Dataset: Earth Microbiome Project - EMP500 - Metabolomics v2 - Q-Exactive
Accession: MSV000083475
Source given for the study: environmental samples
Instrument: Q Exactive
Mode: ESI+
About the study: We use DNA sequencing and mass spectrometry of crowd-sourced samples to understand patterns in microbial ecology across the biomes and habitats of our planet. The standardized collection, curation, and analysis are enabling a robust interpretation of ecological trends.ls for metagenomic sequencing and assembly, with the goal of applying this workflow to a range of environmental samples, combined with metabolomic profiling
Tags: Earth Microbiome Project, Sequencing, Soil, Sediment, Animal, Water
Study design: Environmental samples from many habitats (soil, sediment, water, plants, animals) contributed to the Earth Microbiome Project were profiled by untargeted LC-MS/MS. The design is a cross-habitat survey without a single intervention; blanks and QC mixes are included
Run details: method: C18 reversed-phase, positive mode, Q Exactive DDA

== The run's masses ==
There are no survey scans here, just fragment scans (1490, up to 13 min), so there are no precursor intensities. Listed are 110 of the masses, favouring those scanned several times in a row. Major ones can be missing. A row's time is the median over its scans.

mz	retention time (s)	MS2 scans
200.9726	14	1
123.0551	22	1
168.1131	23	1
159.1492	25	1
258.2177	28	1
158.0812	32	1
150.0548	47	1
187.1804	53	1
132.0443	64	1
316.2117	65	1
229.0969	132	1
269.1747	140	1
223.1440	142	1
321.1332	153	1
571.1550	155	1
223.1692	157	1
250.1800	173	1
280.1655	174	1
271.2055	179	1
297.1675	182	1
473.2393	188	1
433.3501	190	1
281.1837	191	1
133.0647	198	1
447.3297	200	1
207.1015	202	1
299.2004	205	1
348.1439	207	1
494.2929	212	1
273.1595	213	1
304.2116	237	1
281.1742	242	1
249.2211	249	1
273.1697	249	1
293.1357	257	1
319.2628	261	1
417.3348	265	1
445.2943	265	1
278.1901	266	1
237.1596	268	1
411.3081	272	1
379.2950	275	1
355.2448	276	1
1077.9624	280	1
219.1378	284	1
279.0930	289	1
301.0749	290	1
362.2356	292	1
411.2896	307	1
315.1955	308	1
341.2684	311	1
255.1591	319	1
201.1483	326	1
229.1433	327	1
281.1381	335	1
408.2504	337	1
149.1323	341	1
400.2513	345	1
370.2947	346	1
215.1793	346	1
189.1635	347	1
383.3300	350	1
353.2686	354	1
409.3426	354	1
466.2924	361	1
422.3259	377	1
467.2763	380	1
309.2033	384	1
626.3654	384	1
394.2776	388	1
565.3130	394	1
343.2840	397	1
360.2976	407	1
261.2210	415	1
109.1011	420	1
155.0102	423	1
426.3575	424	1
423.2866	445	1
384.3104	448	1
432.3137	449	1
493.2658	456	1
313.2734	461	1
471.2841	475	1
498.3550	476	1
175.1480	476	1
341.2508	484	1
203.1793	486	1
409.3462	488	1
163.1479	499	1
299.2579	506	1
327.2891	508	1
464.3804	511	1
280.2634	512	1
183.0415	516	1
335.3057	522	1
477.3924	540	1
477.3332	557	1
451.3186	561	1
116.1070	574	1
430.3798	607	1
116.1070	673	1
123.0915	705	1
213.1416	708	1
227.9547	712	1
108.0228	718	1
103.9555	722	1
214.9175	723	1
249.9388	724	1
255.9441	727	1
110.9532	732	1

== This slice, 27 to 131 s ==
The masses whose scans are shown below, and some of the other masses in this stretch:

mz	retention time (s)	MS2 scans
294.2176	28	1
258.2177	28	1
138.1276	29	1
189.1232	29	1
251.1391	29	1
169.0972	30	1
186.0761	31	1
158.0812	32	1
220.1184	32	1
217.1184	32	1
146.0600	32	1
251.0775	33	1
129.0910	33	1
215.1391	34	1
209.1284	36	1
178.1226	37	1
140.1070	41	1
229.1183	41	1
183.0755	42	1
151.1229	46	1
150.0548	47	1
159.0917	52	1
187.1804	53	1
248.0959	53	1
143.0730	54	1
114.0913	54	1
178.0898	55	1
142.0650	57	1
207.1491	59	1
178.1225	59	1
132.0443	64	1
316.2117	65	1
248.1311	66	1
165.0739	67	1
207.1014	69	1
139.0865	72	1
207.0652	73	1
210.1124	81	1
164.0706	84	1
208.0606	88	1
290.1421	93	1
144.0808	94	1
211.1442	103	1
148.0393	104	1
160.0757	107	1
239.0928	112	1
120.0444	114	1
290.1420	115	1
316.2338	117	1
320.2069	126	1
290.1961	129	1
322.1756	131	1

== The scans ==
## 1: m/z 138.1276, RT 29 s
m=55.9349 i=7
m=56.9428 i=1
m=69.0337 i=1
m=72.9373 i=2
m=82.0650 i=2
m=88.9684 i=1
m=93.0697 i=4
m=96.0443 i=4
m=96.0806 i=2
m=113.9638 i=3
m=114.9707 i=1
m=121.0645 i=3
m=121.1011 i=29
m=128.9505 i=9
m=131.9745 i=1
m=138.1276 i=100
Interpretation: Ion formula C9H16N+; adduct and structure open. (p = 0.94).
Peak formulas, by exact mass:
  82.0650 C5H8N+ (loss of C4H8)
  93.0697 C7H9+ (loss of C2H7N)
  96.0806 C6H10N+ (loss of C3H6)
  138.1276 precursor

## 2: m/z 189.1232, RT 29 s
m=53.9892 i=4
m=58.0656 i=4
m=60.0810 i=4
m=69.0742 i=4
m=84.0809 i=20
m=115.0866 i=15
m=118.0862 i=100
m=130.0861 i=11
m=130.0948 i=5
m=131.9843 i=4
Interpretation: Ion C8H17N2O3+, likely [M+H]+ of C8H16N2O3; structure open. (p = 0.93).
Peak formulas, by exact mass:
  58.0656 C3H8N+
  60.0810 C3H10N+
  84.0809 C5H10N+
  115.0866 C5H11N2O+ (loss of C3H6O2)
  118.0862 C5H12NO2+ (loss of C3H5NO)
  130.0861 C6H12NO2+ (loss of C2H5NO)

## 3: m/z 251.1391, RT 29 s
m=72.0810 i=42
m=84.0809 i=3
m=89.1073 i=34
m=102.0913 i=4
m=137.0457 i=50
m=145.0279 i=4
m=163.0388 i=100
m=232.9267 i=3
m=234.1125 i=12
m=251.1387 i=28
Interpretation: C13H18N2O3, seen as [M+H]+; assigned to Caffeoyl putrescin, NCCCCNC(=O)C=Cc1ccc(O)c(O)c1. (p = 0.96). Class: Cinnamic acids and derivatives.
Structure candidates for C13H18N2O3 [M+H]+, most likely first:
  Caffeoyl putrescin, NCCCCNC(=O)C=Cc1ccc(O)c(O)c1: 0.96
  not listed: 0.04
Peak formulas, by exact mass:
  72.0810 C4H10N+ from *CCCCN
  89.1073 C4H13N2+ from *NCCCCN
  102.0913 C5H12NO+
  163.0388 C9H7O3+ caffeoyl acylium
  234.1125 C13H16NO3+ (loss of NH3)
  251.1387 precursor

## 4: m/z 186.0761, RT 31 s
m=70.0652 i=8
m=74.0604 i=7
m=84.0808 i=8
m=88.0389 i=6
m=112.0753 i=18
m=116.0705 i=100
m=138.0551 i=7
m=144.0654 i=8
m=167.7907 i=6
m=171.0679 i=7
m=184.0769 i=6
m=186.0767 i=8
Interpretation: Ion formula C8H12NO4+; adduct and structure open. (p = 0.98). Class: Carboxylic acids and derivatives.
Structure candidates, most likely first:
  1-(2-oxopropanoyl)pyrrolidine-2-carboxylic acid, CC(=O)C(=O)N1CCCC1C(=O)O as [M+H]+: 0.24
  N2-Acetyl-aminoadipate, CC(=O)NC(CCCC(=O)O)C(=O)O as [M+H-H2O]+: 0.05
  CC1(C)OC2CC(=O)N2C1C(=O)O as [M+H]+: 0.04
  not listed: 0.67
Peak formulas, by exact mass:
  70.0652 C4H8N+
  74.0604 C3H8NO+
  84.0808 C5H10N+
  88.0389 C3H6NO2+ (loss of C5H6O2)
  112.0753 C6H10NO+ (loss of C2H2O3)
  116.0705 C5H10NO2+ (loss of C3H2O2)
  138.0551 C7H8NO2+ (loss of CH4O2)
  144.0654 C6H10NO3+ (loss of C2H2O)
  186.0767 precursor

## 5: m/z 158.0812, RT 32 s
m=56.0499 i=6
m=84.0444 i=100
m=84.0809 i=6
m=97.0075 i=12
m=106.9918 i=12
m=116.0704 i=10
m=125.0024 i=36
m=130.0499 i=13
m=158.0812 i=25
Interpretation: Ion formula C7H12NO3+; adduct and structure open. (p = 1.00).
Structure candidates, most likely first:
  ethyl (2R)-5-hydroxy-3,4-dihydro-2H-pyrrole-2-carboxylate, CCOC(=O)C1CCC(=O)N1 as [M+H]+: 0.15
  4-amino-5-ethoxy-5-oxopentanoic acid, CCOC(=O)C(N)CCC(=O)O as [M+H-H2O]+: 0.09
  Poly(gamma-ethyl L-glutamate), CCOC(=O)CCC(N)C(=O)O as [M+H-H2O]+: 0.04
  not listed: 0.72
Peak formulas, by exact mass:
  56.0499 C3H6N+
  84.0444 C4H6NO+ (loss of C3H6O2)
  84.0809 C5H10N+ (loss of C2H2O3)
  116.0704 C5H10NO2+ (loss of C2H2O)
  130.0499 C5H8NO3+ (loss of C2H4)
  158.0812 precursor

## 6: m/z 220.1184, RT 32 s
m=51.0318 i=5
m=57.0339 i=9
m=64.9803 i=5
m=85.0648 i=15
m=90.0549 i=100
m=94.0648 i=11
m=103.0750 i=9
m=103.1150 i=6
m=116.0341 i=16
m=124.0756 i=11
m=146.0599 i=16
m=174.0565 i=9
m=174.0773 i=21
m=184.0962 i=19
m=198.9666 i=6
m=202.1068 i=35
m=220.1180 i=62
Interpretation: Tentative: pantothenic acid (C9H17NO5, [M+H]+), CC(C)(CO)C(O)C(=O)NCCC(=O)O, or a close isomer.
Peak formulas, by exact mass:
  90.0549 C3H8NO2+
  103.0750 C5H11O2+
  116.0341 C4H6NO3+
  124.0756 C7H10NO+
  184.0962 C9H14NO3+ (loss of 2 H2O)
  202.1068 C9H16NO4+ (loss of H2O)
  220.1180 precursor

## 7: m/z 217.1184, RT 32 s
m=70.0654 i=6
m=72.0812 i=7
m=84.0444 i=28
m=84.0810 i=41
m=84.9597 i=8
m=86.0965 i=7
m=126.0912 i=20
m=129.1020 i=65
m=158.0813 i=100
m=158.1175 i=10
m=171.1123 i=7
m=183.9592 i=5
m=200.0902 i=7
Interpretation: Ion C9H17N2O4+, likely [M+H]+ of C9H16N2O4; structure open. (p = 0.87).
Peak formulas, by exact mass:
  70.0654 C4H8N+
  72.0812 C4H10N+
  84.0444 C4H6NO+
  84.0810 C5H10N+
  86.0965 C5H12N+
  126.0912 C7H12NO+ (loss of C2H5NO3)
  129.1020 C6H13N2O+ (loss of C3H4O3)
  158.0813 C7H12NO3+ (loss of C2H5NO)
  158.1175 C8H16NO2+ (loss of CHNO2)
  171.1123 C8H15N2O2+ (loss of CH2O2)

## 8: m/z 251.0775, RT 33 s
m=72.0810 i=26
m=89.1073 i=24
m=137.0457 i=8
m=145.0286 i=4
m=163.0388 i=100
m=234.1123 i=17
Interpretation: Ion C10H11N4O4+, likely [M+H]+ of C10H10N4O4; structure open. Another ion of the same compound would help confirm this. (p = 0.74).
Peak formulas, by exact mass:
  137.0457 C5H5N4O+

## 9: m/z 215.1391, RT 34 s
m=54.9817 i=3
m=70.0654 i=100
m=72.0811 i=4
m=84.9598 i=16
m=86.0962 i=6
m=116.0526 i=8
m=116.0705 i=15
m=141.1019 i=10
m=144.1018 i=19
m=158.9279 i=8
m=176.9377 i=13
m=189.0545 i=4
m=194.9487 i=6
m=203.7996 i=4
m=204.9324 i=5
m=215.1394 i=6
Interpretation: Ion C10H19N2O3+, likely [M+H]+ of C10H18N2O3; structure open. (p = 0.92). Class: Carboxylic acids and derivatives.
Peak formulas, by exact mass:
  70.0654 C4H8N+
  72.0811 C4H10N+
  86.0962 C5H12N+
  116.0705 C5H10NO2+ (loss of C5H9NO)
  141.1019 C7H13N2O+ (loss of C3H6O2)
  144.1018 C7H14NO2+ (loss of C3H5NO)
  215.1394 precursor

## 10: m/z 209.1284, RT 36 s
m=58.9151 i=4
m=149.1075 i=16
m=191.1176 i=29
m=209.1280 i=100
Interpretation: Ion formula C11H17N2O2+; adduct and structure open. (p = 0.98).
Peak formulas, by exact mass:
  149.1075 C9H13N2+ (loss of C2H4O2)
  191.1176 C11H15N2O+ (loss of H2O)
  209.1280 precursor

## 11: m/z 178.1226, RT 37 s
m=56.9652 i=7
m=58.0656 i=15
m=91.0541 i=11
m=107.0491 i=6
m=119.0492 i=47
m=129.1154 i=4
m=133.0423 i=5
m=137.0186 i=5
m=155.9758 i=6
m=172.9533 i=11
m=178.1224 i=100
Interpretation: Ion formula C11H16NO+; adduct and structure open. (p = 1.00).
Structure candidates for C11H16NO [M]+, most likely first:
  (3-formylphenyl)methyl-trimethylazanium, C[N+](C)(C)Cc1cccc(C=O)c1: 0.34
  (2-formylphenyl)methyl-trimethylazanium, C[N+](C)(C)Cc1ccccc1C=O: 0.27
  trimethyl(phenacyl)azanium, C[N+](C)(C)CC(=O)c1ccccc1: 0.16
  (4-formylphenyl)methyl-trimethylazanium, C[N+](C)(C)Cc1ccc(C=O)cc1: 0.04
  not listed: 0.19
Peak formulas, by exact mass:
  58.0656 C3H8N+
  91.0541 C7H7+ (loss of C4H9NO)
  107.0491 C7H7O+ (loss of C4H9N)
  119.0492 C8H7O+ (loss of C3H9N)
  178.1224 precursor

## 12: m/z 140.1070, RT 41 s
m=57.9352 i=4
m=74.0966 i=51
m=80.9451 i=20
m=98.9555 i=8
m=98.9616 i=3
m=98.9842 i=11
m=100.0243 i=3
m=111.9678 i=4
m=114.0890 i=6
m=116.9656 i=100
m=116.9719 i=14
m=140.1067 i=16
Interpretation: Ion formula C8H14NO+; adduct and structure open. A better scan would help confirm this.

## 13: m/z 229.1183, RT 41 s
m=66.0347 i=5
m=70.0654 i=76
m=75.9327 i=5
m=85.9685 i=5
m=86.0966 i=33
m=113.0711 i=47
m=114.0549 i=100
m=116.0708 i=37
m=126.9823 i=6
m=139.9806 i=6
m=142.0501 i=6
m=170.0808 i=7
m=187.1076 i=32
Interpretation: Ion C10H17N2O4+, likely [M+H]+ of C10H16N2O4; structure open. (p = 0.90). Class: Carboxylic acids and derivatives.
Peak formulas, by exact mass:
  66.0347 C4H4N+
  70.0654 C4H8N+
  86.0966 C5H12N+
  113.0711 C5H9N2O+
  114.0549 C5H8NO2+
  116.0708 C5H10NO2+
  142.0501 C6H8NO3+ (loss of C4H9NO)
  170.0808 C8H12NO3+ (loss of C2H5NO)
  187.1076 C8H15N2O3+ (loss of C2H2O)

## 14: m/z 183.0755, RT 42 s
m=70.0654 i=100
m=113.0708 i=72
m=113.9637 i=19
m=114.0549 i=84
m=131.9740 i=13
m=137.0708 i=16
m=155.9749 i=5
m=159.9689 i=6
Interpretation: Losses from the precursor: CH2O2 to 137.0708. Small ions: 137.0708 C7H9N2O+, 114.0549 C5H8NO2+, 113.0708 C5H9N2O+, 70.0654 C4H8N+. Commonly read as 70.0654 (proline immonium), though other structures fit.

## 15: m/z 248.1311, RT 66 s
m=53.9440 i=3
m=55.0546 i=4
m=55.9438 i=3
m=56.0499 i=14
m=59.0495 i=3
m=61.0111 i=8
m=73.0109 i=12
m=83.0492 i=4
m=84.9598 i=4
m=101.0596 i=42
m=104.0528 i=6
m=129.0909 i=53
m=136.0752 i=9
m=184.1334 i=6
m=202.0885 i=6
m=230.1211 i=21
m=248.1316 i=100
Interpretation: Tentative composition C11H22NO3S+. (p = 0.71).
Peak formulas, by exact mass:
  55.0546 C4H7+
  56.0499 C3H6N+
  59.0495 C3H7O+
  61.0111 C2H5S+
  73.0109 C3H5S+
  83.0492 C5H7O+
  101.0596 C5H9O2+
  104.0528 C4H10NS+
  129.0909 C7H13O2+
  136.0752 C8H10NO+
  184.1334 C10H18NO2+ (loss of CH4OS)
  202.0885 C9H16NO2S+ (loss of C2H6O)
  230.1211 C11H20NO2S+ (loss of H2O)
  248.1316 precursor

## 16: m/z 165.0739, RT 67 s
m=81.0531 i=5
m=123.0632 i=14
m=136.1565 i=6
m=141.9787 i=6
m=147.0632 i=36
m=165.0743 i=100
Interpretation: Tentative composition C9H10NO2+. The selected precursor is its M+1 isotope peak.

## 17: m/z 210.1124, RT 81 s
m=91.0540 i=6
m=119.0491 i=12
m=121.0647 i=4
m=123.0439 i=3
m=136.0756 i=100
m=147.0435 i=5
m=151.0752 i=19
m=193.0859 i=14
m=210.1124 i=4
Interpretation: [M+H]+ of Tyrosine ethyl ester (C11H15NO3); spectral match. CCOC(=O)C(N)Cc1ccc(O)cc1.
Peak formulas, by exact mass:
  91.0540 C7H7+ benzyl/tropylium
  119.0491 C8H7O+ (loss of C3H9NO2)
  121.0647 C8H9O+ (loss of C3H7NO2)
  123.0439 C7H7O2+ (loss of C4H9NO)
  136.0756 C8H10NO+ tyrosine immonium
  147.0435 C9H7O2+
  151.0752 C9H11O2+ (loss of C2H5NO)
  193.0859 C11H13O3+ (loss of NH3)
  210.1124 precursor

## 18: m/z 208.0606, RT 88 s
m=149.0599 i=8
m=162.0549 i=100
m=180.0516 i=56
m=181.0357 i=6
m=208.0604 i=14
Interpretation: Ion formula C10H10NO4+; adduct and structure open. A better scan would help confirm this. (p = 0.95).
Structure candidates for C10H9NO4 [M+H]+, most likely first:
  JS-1, O=C(O)C1Cc2cc(O)c(O)cc2C=N1: 0.05
  6,8-dihydroxy-3,4-dihydroisoquinoline-3-carboxylic acid, O=C(O)C1Cc2cc(O)cc(O)c2C=N1: 0.05
  not listed: 0.90
Peak formulas, by exact mass:
  149.0599 C9H9O2+ (loss of CHNO2)
  162.0549 C9H8NO2+ (loss of CH2O2)
  208.0604 precursor

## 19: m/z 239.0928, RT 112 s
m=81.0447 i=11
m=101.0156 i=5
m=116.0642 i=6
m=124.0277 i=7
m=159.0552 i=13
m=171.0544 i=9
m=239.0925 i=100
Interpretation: Ion formula C13H11N4O+; adduct and structure open. A better scan would help confirm this. (p = 0.94).
Peak formulas, by exact mass:
  81.0447 C4H5N2+
  159.0552 C9H7N2O+ (loss of C4H4N2)
  171.0544 C10H7N2O+ (loss of C3H4N2)
  239.0925 precursor

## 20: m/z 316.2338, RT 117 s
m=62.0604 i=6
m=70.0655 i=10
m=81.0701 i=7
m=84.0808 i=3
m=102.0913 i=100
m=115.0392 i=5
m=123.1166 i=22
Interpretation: Small ions: 123.1166 C9H15+, 115.0392 C5H7O3+, 102.0913 C5H12NO+, 81.0701 C6H9+, 70.0655 C4H8N+, 62.0604 C2H8NO+.

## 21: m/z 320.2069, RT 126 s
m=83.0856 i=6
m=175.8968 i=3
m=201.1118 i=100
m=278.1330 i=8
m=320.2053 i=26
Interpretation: Tentative composition C15H30NO6+. Another ion of the same compound would help confirm this. (p = 0.77).
Peak formulas, by exact mass:
  83.0856 C6H11+
  201.1118 C10H17O4+
  320.2053 precursor

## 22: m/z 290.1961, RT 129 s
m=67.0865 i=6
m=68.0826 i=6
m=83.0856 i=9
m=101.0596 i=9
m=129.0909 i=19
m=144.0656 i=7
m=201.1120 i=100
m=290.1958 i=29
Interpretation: Ion formula C14H28NO5+; adduct and structure open. A better scan would help confirm this. (p = 0.91).
Peak formulas, by exact mass:
  83.0856 C6H11+
  101.0596 C5H9O2+
  129.0909 C7H13O2+
  144.0656 C6H10NO3+
  201.1120 C10H17O4+ (loss of C4H11NO)
  290.1958 precursor

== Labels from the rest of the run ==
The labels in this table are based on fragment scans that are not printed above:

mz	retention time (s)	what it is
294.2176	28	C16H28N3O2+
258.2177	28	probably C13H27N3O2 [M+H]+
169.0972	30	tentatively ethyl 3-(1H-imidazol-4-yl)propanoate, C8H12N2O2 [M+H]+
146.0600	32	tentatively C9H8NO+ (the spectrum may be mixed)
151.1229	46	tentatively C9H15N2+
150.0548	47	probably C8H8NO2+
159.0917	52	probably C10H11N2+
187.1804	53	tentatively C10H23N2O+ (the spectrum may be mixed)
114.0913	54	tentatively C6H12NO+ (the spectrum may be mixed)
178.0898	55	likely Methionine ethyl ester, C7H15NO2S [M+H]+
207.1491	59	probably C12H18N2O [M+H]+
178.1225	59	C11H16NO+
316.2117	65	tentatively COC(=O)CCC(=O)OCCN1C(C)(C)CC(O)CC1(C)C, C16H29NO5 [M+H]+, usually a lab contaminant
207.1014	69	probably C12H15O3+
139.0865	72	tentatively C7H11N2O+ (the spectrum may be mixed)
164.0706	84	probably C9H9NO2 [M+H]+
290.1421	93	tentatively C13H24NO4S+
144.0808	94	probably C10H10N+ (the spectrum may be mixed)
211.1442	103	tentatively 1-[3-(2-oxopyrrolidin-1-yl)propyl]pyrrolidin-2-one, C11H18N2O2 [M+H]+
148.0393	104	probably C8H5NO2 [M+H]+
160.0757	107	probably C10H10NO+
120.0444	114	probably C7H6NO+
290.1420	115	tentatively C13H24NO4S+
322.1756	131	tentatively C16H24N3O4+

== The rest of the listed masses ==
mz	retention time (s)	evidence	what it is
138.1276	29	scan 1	C9H16N+
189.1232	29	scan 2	probably C8H16N2O3 [M+H]+
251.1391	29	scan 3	Caffeoyl putrescin, C13H18N2O3 [M+H]+
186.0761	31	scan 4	C8H12NO4+
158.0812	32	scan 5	C7H12NO3+
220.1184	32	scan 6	tentatively pantothenic acid or an isomer, C9H17NO5 [M+H]+
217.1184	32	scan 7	probably C9H16N2O4 [M+H]+
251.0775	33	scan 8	probably C10H10N4O4 [M+H]+
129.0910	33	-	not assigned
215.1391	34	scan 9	probably C10H18N2O3 [M+H]+
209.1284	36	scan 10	C11H17N2O2+
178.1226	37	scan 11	C11H16NO+
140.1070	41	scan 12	probably C8H14NO+
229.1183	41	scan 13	probably C10H16N2O4 [M+H]+
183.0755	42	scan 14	not assigned
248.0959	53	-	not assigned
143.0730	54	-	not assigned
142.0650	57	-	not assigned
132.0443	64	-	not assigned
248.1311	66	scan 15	tentatively C11H22NO3S+
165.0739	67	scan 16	perhaps an isotope peak of C9H10NO2+
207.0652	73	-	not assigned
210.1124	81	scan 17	putatively Tyrosine ethyl ester, C11H15NO3 [M+H]+
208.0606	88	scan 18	probably C10H10NO4+
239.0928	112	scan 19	probably C13H11N4O+
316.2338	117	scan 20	not assigned
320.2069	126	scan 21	tentatively C15H30NO6+
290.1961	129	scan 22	probably C14H28NO5+